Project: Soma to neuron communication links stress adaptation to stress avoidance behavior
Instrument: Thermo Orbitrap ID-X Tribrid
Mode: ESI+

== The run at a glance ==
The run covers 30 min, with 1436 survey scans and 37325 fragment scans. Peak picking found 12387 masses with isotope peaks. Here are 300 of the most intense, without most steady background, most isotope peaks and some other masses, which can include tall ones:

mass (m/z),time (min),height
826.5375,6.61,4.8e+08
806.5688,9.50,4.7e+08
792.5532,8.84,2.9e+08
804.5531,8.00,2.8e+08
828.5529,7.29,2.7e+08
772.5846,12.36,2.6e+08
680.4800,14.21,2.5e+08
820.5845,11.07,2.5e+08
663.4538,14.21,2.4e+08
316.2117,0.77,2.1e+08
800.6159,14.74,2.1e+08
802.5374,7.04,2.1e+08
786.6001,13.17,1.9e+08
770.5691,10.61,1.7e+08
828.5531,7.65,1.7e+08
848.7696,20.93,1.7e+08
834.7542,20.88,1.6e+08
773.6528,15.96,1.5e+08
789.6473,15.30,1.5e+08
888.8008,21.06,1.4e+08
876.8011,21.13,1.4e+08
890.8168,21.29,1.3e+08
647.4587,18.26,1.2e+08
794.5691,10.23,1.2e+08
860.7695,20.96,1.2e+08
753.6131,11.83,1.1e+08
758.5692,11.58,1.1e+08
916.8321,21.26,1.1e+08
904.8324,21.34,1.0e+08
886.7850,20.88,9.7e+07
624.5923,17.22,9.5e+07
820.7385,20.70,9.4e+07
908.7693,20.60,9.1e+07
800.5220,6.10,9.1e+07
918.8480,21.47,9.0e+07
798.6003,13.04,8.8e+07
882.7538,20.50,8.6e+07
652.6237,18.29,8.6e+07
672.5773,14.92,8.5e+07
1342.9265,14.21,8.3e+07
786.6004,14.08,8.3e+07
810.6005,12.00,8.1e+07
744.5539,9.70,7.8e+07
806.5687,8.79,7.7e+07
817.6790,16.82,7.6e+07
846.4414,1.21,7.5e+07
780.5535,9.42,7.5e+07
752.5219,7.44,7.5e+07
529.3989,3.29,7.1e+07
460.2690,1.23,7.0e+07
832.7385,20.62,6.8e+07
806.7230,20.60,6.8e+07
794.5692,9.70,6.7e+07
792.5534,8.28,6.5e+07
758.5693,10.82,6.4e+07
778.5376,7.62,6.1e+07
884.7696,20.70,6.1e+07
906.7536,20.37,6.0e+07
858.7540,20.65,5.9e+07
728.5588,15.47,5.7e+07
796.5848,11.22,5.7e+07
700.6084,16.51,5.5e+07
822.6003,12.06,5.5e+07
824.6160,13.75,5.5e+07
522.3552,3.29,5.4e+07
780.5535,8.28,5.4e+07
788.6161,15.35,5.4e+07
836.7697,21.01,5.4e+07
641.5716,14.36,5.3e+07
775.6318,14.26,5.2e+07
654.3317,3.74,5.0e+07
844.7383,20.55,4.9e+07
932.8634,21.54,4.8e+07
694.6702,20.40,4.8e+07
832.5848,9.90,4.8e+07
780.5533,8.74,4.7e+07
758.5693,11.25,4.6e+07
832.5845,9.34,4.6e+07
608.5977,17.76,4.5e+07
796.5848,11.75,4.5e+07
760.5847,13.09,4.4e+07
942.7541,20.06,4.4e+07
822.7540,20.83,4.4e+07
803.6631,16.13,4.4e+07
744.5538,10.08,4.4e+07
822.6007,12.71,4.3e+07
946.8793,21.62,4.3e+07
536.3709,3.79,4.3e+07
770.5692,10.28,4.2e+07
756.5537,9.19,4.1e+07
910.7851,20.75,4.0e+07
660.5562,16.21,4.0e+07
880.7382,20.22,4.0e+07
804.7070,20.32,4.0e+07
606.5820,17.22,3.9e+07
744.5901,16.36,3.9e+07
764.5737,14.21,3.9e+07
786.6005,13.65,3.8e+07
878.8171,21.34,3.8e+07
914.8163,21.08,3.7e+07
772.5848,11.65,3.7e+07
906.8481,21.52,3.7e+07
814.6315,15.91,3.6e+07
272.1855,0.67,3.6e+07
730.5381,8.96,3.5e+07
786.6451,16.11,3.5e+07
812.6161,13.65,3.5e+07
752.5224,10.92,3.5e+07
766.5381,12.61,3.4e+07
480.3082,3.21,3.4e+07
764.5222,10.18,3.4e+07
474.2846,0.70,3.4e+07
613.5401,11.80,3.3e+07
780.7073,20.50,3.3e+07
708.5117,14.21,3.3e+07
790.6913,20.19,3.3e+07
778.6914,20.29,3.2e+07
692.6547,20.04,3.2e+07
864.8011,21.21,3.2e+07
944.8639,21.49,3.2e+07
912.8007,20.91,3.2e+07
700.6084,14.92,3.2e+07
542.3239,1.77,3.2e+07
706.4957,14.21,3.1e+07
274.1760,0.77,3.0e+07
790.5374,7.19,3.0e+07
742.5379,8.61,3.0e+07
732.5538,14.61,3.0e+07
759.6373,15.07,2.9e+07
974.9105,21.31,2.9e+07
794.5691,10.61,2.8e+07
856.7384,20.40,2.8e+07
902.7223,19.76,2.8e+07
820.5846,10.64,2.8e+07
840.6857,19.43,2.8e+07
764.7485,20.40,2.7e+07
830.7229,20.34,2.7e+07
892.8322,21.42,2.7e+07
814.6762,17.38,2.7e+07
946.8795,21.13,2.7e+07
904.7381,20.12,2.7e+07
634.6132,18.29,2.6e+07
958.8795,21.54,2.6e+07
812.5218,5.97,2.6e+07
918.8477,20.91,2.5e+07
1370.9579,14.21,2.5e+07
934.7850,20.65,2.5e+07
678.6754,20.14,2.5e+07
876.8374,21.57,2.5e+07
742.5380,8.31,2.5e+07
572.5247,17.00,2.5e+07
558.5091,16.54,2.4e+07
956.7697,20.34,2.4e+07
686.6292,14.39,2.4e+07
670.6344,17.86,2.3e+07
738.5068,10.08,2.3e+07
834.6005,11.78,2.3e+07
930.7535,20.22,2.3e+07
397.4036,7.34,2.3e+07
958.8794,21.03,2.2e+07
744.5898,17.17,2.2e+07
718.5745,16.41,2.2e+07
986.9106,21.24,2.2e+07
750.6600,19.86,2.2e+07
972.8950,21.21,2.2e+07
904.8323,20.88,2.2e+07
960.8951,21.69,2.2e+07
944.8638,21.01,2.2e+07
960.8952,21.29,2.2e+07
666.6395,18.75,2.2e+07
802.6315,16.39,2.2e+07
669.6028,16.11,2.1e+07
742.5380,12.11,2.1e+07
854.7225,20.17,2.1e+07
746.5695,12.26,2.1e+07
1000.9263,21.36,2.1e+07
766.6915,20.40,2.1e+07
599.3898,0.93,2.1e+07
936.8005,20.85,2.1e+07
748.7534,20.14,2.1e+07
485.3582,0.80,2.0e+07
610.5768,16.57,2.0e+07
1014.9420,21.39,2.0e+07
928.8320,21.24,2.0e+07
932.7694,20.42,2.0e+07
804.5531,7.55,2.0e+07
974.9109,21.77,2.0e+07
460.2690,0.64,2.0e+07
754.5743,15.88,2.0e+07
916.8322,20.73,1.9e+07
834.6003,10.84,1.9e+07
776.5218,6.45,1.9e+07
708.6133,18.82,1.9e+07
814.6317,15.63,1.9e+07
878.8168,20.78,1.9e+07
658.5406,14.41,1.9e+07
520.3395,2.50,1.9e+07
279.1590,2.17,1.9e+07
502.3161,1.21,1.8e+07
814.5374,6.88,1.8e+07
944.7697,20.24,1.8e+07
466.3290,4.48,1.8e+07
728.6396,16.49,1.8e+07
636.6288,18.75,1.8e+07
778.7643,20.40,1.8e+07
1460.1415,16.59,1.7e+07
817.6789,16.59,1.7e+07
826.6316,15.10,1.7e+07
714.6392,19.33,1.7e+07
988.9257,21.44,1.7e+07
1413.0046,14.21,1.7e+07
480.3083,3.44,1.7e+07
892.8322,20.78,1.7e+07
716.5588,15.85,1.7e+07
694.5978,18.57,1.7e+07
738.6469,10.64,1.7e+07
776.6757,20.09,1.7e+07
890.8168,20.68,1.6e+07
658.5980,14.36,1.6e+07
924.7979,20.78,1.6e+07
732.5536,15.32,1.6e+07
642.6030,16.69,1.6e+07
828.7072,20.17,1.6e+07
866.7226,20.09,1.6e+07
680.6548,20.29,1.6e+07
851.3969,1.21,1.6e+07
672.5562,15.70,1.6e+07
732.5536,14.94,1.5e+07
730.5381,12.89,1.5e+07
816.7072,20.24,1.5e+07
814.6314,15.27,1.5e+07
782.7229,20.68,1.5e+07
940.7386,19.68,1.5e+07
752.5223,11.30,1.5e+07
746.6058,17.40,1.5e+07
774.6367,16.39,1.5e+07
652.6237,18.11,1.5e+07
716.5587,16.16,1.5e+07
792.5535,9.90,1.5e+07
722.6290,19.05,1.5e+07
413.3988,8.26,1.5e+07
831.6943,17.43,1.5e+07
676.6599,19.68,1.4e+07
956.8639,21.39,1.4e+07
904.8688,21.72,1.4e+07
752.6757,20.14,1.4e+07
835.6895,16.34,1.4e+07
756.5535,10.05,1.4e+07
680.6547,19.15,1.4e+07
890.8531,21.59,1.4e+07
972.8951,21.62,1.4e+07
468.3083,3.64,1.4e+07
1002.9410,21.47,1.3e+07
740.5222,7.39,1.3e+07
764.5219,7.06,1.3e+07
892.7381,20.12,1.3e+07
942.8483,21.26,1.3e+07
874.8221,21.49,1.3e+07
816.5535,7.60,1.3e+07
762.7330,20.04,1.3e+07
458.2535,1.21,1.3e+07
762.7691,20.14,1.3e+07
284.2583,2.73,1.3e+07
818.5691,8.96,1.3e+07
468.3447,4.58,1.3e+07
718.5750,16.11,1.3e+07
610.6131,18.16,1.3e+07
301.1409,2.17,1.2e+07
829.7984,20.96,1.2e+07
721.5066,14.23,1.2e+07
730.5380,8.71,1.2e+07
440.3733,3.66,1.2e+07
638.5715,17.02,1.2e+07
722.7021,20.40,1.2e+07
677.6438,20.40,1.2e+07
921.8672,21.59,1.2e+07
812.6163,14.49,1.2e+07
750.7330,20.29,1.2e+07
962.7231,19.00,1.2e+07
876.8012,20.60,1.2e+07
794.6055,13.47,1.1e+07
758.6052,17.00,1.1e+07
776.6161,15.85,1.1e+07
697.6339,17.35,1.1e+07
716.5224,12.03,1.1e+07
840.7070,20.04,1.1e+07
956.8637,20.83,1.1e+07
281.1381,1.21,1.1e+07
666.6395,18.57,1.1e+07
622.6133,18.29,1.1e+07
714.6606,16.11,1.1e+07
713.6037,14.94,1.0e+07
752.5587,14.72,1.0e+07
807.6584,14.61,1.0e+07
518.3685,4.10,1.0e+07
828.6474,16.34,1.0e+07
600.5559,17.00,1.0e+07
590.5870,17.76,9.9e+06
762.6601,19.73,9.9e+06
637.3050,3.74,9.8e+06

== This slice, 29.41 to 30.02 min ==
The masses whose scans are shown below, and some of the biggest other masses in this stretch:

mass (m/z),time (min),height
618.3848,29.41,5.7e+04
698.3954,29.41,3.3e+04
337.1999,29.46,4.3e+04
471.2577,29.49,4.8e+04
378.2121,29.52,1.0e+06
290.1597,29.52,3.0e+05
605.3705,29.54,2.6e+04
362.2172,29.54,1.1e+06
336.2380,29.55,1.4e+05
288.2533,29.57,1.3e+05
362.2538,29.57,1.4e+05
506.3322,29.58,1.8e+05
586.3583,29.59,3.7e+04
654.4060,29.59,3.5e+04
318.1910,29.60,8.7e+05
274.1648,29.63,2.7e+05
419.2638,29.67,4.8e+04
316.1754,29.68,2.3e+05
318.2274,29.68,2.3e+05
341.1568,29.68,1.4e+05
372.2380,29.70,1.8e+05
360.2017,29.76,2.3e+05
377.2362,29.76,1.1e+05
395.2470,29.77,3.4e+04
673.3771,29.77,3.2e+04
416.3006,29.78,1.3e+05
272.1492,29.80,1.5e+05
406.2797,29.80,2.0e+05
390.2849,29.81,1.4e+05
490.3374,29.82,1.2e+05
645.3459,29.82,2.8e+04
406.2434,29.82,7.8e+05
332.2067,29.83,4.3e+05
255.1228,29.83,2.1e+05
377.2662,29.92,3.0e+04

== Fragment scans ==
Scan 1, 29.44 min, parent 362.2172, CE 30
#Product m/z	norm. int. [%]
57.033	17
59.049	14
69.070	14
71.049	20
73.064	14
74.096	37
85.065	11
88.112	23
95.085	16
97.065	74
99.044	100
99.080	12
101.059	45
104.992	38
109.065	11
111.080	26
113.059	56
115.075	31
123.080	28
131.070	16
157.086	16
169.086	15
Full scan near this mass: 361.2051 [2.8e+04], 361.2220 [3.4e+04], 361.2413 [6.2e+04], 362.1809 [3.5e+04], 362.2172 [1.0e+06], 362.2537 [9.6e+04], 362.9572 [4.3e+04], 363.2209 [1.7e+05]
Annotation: Ion formula C17H32NO7+; adduct and structure open. (p = 0.98).
Peak formulas, by exact mass:
- 169.086 C9H13O3+
- 157.086 C8H13O3+
- 131.070 C6H11O3+
- 123.080 C8H11O+
- 115.075 C6H11O2+
- 113.059 C6H9O2+
- 111.080 C7H11O+
- 109.065 C7H9O+
- 101.059 C5H9O2+
- 99.080 C6H11O+
- 99.044 C5H7O2+
- 97.065 C6H9O+
- 95.085 C7H11+
- 85.065 C5H9O+
- 73.064 C4H9O+
- 71.049 C4H7O+
- 69.070 C5H9+
- 59.049 C3H7O+
- 57.033 C3H5O+

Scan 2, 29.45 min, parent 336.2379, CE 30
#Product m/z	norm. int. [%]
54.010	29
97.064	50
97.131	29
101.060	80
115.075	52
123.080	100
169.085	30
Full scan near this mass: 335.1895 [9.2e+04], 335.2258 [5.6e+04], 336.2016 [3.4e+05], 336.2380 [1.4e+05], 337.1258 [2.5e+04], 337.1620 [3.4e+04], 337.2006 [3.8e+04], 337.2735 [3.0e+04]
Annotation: Ion formula C16H34NO6+; adduct and structure open. (p = 0.98).
Peak formulas, by exact mass:
- 123.080 C8H11O+
- 115.075 C6H11O2+
- 101.060 C5H9O2+
- 97.064 C6H9O+

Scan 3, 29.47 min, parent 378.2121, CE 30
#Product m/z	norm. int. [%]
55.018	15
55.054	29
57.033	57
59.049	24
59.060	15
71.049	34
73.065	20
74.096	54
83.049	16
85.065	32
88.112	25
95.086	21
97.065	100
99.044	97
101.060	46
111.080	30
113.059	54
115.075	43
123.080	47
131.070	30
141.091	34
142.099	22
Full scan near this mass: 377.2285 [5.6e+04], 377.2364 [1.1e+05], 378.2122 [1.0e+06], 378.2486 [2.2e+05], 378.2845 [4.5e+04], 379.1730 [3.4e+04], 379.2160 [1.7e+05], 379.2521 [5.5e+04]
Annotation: Ion formula C17H32NO8+; adduct and structure open. (p = 0.91).
Peak formulas, by exact mass:
- 141.091 C8H13O2+
- 131.070 C6H11O3+
- 123.080 C8H11O+
- 115.075 C6H11O2+
- 113.059 C6H9O2+
- 111.080 C7H11O+
- 101.060 C5H9O2+
- 99.044 C5H7O2+
- 97.065 C6H9O+
- 95.086 C7H11+
- 85.065 C5H9O+
- 83.049 C5H7O+
- 73.065 C4H9O+
- 71.049 C4H7O+
- 59.049 C3H7O+
- 57.033 C3H5O+
- 55.054 C4H7+
- 55.018 C3H3O+

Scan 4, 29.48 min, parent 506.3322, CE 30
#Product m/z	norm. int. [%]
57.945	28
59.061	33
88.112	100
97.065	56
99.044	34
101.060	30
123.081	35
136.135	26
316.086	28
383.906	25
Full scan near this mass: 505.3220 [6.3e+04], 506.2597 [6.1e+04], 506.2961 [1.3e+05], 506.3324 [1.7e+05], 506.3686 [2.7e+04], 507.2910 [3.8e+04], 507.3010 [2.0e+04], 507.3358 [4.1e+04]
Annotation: Candidate ion formulas, none certain: C25H48NO9+ 0.65. Assuming C25H48NO9+: assigned product ions: 123.081 C8H11O+, 101.060 C5H9O2+, 99.044 C5H7O2+, 97.065 C6H9O+. The spectrum may be mixed.

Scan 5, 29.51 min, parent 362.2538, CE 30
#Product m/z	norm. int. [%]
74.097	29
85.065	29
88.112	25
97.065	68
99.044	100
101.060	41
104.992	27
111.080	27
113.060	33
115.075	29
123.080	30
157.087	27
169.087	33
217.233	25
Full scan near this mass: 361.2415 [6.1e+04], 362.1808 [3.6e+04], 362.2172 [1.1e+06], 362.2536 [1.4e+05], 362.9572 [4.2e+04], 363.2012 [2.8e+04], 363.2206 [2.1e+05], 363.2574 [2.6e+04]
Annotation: Ion formula C18H36NO6+; adduct and structure open. (p = 0.92).
Peak formulas, by exact mass:
- 169.087 C9H13O3+
- 157.087 C8H13O3+
- 123.080 C8H11O+
- 115.075 C6H11O2+
- 113.060 C6H9O2+
- 111.080 C7H11O+
- 101.060 C5H9O2+
- 99.044 C5H7O2+
- 97.065 C6H9O+
- 88.112 C5H14N+
- 85.065 C5H9O+
- 74.097 C4H12N+

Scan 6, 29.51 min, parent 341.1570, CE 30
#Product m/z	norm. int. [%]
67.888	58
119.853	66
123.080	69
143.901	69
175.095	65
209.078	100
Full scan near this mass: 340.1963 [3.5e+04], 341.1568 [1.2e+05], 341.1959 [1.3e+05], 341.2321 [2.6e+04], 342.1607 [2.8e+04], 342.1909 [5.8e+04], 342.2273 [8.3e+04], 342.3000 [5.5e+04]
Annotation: Ion formula C15H26NaO7+; adduct and structure open. Another ion of the same compound would help confirm this. (p = 0.90).
Peak formulas, by exact mass:
- 209.078 C9H14NaO4+
- 175.095 C8H15O4+
- 123.080 C8H11O+

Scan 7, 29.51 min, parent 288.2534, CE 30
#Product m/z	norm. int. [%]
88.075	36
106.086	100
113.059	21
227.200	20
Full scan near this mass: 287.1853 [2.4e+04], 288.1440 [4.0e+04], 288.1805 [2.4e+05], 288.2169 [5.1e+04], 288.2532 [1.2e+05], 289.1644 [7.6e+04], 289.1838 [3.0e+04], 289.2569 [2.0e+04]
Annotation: Lauryl diethanolamide, CCCCCCCCCCCC(=O)N(CCO)CCO or a close isomer (C16H33NO3, [M+H]+). (p = 0.98). Class: Fatty Acyls.
Candidates for C16H33NO3 [M+H]+, with the chance of each:
- Lauryl diethanolamide, CCCCCCCCCCCC(=O)N(CCO)CCO: 16%
- something else: 84%
Peak formulas, by exact mass:
- 227.200 C14H27O2+ (C2H7NO lost)
- 113.059 C6H9O2+
- 106.086 C4H12NO2+
- 88.075 C4H10NO+

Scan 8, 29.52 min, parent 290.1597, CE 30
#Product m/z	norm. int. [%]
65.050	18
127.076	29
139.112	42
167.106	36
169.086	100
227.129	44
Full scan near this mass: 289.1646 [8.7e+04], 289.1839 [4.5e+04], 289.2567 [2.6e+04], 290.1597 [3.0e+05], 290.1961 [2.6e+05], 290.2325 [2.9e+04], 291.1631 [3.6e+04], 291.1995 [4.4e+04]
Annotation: Ion formula C13H24NO6+; adduct and structure open. (p = 0.92).
Peak formulas, by exact mass:
- 169.086 C9H13O3+
- 167.106 C10H15O2+
- 139.112 C9H15O+
- 127.076 C7H11O2+

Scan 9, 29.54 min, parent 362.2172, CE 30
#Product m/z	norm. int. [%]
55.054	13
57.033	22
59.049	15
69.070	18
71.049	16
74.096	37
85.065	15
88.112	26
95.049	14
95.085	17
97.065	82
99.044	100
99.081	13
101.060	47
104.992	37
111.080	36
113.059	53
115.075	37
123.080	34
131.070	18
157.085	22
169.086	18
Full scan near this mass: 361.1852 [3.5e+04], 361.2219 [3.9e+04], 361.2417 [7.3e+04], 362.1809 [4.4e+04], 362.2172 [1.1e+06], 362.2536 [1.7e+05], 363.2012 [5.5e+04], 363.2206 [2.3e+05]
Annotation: Ion formula C17H32NO7+; adduct and structure open. (p = 0.98).
Peak formulas, by exact mass:
- 169.086 C9H13O3+
- 157.085 C8H13O3+
- 131.070 C6H11O3+
- 123.080 C8H11O+
- 115.075 C6H11O2+
- 113.059 C6H9O2+
- 111.080 C7H11O+
- 101.060 C5H9O2+
- 99.081 C6H11O+
- 99.044 C5H7O2+
- 97.065 C6H9O+
- 95.085 C7H11+
- 95.049 C6H7O+
- 85.065 C5H9O+
- 71.049 C4H7O+
- 69.070 C5H9+
- 59.049 C3H7O+
- 57.033 C3H5O+
- 55.054 C4H7+

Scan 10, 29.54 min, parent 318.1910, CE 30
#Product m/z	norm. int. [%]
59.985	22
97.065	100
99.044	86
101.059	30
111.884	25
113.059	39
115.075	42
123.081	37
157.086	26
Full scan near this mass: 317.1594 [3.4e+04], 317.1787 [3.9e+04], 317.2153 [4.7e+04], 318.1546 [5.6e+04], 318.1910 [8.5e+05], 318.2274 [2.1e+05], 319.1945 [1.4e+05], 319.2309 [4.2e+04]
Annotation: Ion formula probably C15H28NO6+. (p = 0.87).
Peak formulas, by exact mass:
- 157.086 C8H13O3+
- 123.081 C8H11O+
- 115.075 C6H11O2+
- 113.059 C6H9O2+
- 101.059 C5H9O2+
- 99.044 C5H7O2+
- 97.065 C6H9O+

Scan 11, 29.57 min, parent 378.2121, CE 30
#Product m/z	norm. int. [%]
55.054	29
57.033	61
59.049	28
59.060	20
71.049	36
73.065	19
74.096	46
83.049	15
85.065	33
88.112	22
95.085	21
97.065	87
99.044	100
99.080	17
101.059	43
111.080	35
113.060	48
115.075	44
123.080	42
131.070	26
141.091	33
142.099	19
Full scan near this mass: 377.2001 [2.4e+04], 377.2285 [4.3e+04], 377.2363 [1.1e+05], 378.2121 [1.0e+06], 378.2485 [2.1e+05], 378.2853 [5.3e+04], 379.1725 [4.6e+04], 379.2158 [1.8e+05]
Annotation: Ion formula C17H32NO8+; adduct and structure open. (p = 0.91).
Peak formulas, by exact mass:
- 141.091 C8H13O2+
- 131.070 C6H11O3+
- 123.080 C8H11O+
- 115.075 C6H11O2+
- 113.060 C6H9O2+
- 111.080 C7H11O+
- 101.059 C5H9O2+
- 99.080 C6H11O+
- 99.044 C5H7O2+
- 97.065 C6H9O+
- 95.085 C7H11+
- 85.065 C5H9O+
- 83.049 C5H7O+
- 73.065 C4H9O+
- 71.049 C4H7O+
- 59.049 C3H7O+
- 57.033 C3H5O+
- 55.054 C4H7+

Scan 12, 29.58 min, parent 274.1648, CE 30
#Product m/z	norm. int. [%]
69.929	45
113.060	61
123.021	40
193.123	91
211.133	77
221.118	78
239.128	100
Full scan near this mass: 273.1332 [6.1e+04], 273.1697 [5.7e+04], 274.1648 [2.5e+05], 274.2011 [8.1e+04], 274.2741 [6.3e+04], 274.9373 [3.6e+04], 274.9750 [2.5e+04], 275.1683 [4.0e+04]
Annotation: Likely formula C13H20O5 ([M+NH4]+, ion C13H24NO5+). (p = 0.97).
Peak formulas, by exact mass:
- 239.128 C13H19O4+ (H2O + NH3 lost)
- 211.133 C12H19O3+ (CH5NO2 lost)
- 193.123 C12H17O2+
- 113.060 C6H9O2+

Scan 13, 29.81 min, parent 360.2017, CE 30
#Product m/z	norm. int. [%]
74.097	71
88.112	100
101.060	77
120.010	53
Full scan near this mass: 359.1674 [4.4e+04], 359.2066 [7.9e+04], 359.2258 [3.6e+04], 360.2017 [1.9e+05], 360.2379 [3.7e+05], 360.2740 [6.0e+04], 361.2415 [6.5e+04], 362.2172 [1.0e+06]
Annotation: Ion formula probably C17H30NO7+. A better scan would help confirm this. (p = 0.83) The spectrum may be mixed.
Peak formulas, by exact mass:
- 101.060 C5H9O2+
- 88.112 C5H14N+
- 74.097 C4H12N+

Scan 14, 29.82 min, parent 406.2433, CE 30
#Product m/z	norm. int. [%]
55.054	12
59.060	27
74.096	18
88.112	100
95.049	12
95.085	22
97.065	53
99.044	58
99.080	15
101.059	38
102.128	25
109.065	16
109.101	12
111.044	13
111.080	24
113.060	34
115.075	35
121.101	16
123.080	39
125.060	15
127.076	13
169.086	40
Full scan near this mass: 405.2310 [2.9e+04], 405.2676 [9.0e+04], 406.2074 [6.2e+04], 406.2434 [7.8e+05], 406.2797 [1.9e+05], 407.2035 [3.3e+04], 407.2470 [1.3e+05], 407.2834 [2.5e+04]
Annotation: Ion formula probably C19H36NO8+. (p = 0.76).
Peak formulas, by exact mass:
- 169.086 C9H13O3+
- 127.076 C7H11O2+
- 125.060 C7H9O2+
- 123.080 C8H11O+
- 121.101 C9H13+
- 115.075 C6H11O2+
- 113.060 C6H9O2+
- 111.080 C7H11O+
- 111.044 C6H7O2+
- 109.101 C8H13+
- 109.065 C7H9O+
- 101.059 C5H9O2+
- 99.080 C6H11O+
- 99.044 C5H7O2+
- 97.065 C6H9O+
- 95.085 C7H11+
- 95.049 C6H7O+
- 55.054 C4H7+

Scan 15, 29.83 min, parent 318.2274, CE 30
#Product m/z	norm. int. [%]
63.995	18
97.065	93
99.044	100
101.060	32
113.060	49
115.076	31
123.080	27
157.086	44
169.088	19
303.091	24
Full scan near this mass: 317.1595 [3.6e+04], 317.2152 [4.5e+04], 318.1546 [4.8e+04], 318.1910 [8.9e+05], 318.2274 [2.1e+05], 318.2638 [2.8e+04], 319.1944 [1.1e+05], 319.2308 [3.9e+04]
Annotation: Ion formula probably C16H32NO5+. (p = 0.83) The spectrum may be mixed.
Peak formulas, by exact mass:
- 157.086 C8H13O3+
- 123.080 C8H11O+
- 115.076 C6H11O2+
- 113.060 C6H9O2+
- 101.060 C5H9O2+
- 99.044 C5H7O2+
- 97.065 C6H9O+
- 63.995 C4O+•

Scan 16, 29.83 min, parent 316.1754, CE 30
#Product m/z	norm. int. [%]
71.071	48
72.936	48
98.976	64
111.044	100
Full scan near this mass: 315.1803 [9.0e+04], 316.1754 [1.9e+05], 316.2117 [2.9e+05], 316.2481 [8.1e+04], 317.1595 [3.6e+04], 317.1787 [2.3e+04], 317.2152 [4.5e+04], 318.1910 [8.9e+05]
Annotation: Ion formula probably C15H26NO6+. A better scan would help confirm this. The spectrum may be mixed.

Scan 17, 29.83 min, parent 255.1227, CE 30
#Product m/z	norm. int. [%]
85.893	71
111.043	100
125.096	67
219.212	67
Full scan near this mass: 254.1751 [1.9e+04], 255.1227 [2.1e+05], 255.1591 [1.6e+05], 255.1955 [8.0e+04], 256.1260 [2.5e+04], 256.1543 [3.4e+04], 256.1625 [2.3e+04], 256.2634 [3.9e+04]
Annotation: Ion formula C13H19O5+; adduct and structure open. A better scan would help confirm this. (p = 0.92) The spectrum may be mixed.
Peak formulas, by exact mass:
- 125.096 C8H13O+
- 111.043 C6H7O2+

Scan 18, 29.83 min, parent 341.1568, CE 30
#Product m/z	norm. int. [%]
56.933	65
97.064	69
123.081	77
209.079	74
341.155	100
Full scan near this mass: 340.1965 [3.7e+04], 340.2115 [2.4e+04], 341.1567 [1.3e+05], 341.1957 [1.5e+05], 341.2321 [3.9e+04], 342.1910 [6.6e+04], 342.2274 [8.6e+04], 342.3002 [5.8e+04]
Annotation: Likely formula C15H26O7 ([M+Na]+, ion C15H26NaO7+). Another ion of the same compound would help confirm this. (p = 0.70) The spectrum may be mixed.
Peak formulas, by exact mass:
- 341.155 C15H26NaO7+ precursor
- 209.079 C9H14NaO4+
- 123.081 C8H11O+
- 97.064 C6H9O+

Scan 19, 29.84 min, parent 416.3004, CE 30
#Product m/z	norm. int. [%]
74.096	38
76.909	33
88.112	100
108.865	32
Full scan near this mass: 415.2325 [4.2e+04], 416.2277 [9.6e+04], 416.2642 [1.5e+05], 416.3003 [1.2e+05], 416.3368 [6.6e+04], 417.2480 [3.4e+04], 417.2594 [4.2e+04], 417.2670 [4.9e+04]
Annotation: Ion formula probably C22H42NO6+. A better scan would help confirm this. (p = 0.83) The spectrum may be mixed.
Peak formulas, by exact mass:
- 88.112 C5H14N+
- 74.096 C4H12N+

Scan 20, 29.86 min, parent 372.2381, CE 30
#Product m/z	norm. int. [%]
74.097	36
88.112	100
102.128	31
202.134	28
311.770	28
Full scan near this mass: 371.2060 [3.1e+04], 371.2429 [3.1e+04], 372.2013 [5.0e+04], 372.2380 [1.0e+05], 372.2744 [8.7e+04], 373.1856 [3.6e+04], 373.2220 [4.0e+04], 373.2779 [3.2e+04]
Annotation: Ion formula probably C19H34NO6+. Another ion of the same compound would help confirm this. (p = 0.78) The spectrum may be mixed.
Peak formulas, by exact mass:
- 102.128 C6H16N+
- 88.112 C5H14N+
- 74.097 C4H12N+

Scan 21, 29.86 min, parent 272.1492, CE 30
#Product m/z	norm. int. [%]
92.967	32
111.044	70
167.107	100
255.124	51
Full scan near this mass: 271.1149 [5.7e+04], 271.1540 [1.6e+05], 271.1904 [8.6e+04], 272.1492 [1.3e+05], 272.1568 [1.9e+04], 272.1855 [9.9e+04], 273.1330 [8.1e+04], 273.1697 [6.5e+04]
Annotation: Ion formula probably C13H22NO5+. (p = 0.79) The spectrum may be mixed.
Peak formulas, by exact mass:
- 167.107 C10H15O2+
- 111.044 C6H7O2+

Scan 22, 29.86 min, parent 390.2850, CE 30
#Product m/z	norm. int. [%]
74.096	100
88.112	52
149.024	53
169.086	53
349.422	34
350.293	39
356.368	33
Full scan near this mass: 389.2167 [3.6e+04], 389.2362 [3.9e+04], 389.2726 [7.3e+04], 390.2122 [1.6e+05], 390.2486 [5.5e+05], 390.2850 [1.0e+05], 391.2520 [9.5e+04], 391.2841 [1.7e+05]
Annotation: Ion formula probably C20H40NO6+. A better scan would help confirm this. (p = 0.83) The spectrum may be mixed.
Peak formulas, by exact mass:
- 169.086 C9H13O3+
- 149.024 C8H5O3+
- 88.112 C5H14N+
- 74.096 C4H12N+

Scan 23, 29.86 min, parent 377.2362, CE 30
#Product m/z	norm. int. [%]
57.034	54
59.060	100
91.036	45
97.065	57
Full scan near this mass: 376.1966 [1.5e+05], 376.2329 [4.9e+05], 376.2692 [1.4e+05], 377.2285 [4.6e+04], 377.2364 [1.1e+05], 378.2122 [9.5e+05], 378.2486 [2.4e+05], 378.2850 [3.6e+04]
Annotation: Ion formula probably C18H34NO7+. The selected precursor is its M+1 isotope peak. The spectrum may be mixed.

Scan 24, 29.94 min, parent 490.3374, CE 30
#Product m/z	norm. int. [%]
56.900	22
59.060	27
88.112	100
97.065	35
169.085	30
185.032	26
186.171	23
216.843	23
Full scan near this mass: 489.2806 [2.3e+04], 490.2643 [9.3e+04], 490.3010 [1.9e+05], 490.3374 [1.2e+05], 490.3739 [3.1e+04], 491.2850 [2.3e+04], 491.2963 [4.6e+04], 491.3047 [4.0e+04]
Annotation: Fragments with one fitting formula: 97.065 C6H9O+, 88.112 C5H14N+, 59.060 C2H7N2+. The spectrum may be mixed.

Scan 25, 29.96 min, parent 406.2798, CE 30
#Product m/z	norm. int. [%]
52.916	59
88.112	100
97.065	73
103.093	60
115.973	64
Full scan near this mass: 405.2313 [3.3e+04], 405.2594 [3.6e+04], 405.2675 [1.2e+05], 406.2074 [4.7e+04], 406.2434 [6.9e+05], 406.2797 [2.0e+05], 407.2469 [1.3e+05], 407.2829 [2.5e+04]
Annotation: Ion formula probably C20H40NO7+. A better scan would help confirm this. The spectrum may be mixed.

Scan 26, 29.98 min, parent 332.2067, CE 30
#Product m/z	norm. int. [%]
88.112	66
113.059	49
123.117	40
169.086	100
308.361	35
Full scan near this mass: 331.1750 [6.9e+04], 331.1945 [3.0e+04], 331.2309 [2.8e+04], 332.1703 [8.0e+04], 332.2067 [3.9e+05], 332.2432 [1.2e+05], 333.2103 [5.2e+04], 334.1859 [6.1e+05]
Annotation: Ion formula probably C16H30NO6+. A better scan would help confirm this. (p = 0.85).
Peak formulas, by exact mass:
- 169.086 C9H13O3+
- 123.117 C9H15+
- 113.059 C6H9O2+
- 88.112 C5H14N+

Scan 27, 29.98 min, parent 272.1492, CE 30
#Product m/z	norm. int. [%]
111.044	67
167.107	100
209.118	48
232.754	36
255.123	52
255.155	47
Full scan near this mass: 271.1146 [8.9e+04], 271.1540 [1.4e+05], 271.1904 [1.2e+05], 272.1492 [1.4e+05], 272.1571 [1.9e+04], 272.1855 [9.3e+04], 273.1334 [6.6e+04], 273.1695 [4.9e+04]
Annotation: Ion formula probably C13H22NO5+. (p = 0.83).
Peak formulas, by exact mass:
- 255.123 C13H19O5+ (NH3 lost)
- 209.118 C12H17O3+ (CH5NO2 lost)
- 167.107 C10H15O2+
- 111.044 C6H7O2+

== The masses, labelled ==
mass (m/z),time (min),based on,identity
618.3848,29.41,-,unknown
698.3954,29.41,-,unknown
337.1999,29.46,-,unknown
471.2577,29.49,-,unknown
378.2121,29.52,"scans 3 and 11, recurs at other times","C17H32NO8+ (perhaps background, or a peak's tail)"
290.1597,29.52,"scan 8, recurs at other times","C13H24NO6+ (perhaps background, or a peak's tail)"
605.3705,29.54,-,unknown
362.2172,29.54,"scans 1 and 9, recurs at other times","C17H32NO7+ (perhaps background, or a peak's tail)"
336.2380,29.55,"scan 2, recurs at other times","C16H34NO6+ (perhaps background, or a peak's tail)"
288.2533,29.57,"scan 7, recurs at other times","Lauryl diethanolamide or an isomer, C16H33NO3 [M+H]+, usually a lab contaminant (perhaps background, or a peak's tail)"
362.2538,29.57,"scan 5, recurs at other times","C18H36NO6+ (perhaps background, or a peak's tail)"
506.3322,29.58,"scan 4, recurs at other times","unknown (perhaps background, or a peak's tail)"
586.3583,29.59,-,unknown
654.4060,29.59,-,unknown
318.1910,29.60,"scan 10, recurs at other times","tentatively C15H28NO6+ (perhaps background, or a peak's tail)"
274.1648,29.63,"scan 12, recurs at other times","probably C13H20O5 [M+NH4]+ (perhaps background, or a peak's tail)"
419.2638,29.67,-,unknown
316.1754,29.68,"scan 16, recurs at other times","tentatively C15H26NO6+ (the spectrum may be mixed) (perhaps background, or a peak's tail)"
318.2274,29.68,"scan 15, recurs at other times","tentatively C16H32NO5+ (the spectrum may be mixed) (perhaps background, or a peak's tail)"
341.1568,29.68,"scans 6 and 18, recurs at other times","probably C15H26O7 [M+Na]+ (the spectrum may be mixed) (perhaps background, or a peak's tail)"
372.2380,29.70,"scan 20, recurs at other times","tentatively C19H34NO6+ (the spectrum may be mixed) (perhaps background, or a peak's tail)"
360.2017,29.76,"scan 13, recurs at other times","tentatively C17H30NO7+ (the spectrum may be mixed) (perhaps background, or a peak's tail)"
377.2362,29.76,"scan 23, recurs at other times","perhaps an isotope peak of C18H34NO7+ (perhaps background, or a peak's tail)"
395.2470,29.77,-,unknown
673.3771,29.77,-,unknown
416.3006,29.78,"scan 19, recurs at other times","tentatively C22H42NO6+ (the spectrum may be mixed) (perhaps background, or a peak's tail)"
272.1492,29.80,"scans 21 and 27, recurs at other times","tentatively C13H22NO5+ (the spectrum may be mixed) (perhaps background, or a peak's tail)"
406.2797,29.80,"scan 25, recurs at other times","tentatively C20H40NO7+ (the spectrum may be mixed) (perhaps background, or a peak's tail)"
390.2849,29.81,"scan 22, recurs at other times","tentatively C20H40NO6+ (the spectrum may be mixed) (perhaps background, or a peak's tail)"
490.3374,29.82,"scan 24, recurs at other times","unknown (perhaps background, or a peak's tail)"
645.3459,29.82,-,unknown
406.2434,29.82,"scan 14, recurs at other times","tentatively C19H36NO8+ (perhaps background, or a peak's tail)"
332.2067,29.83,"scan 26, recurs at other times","tentatively C16H30NO6+ (perhaps background, or a peak's tail)"
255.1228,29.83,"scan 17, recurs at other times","probably C13H19O5+ (the spectrum may be mixed) (perhaps background, or a peak's tail)"
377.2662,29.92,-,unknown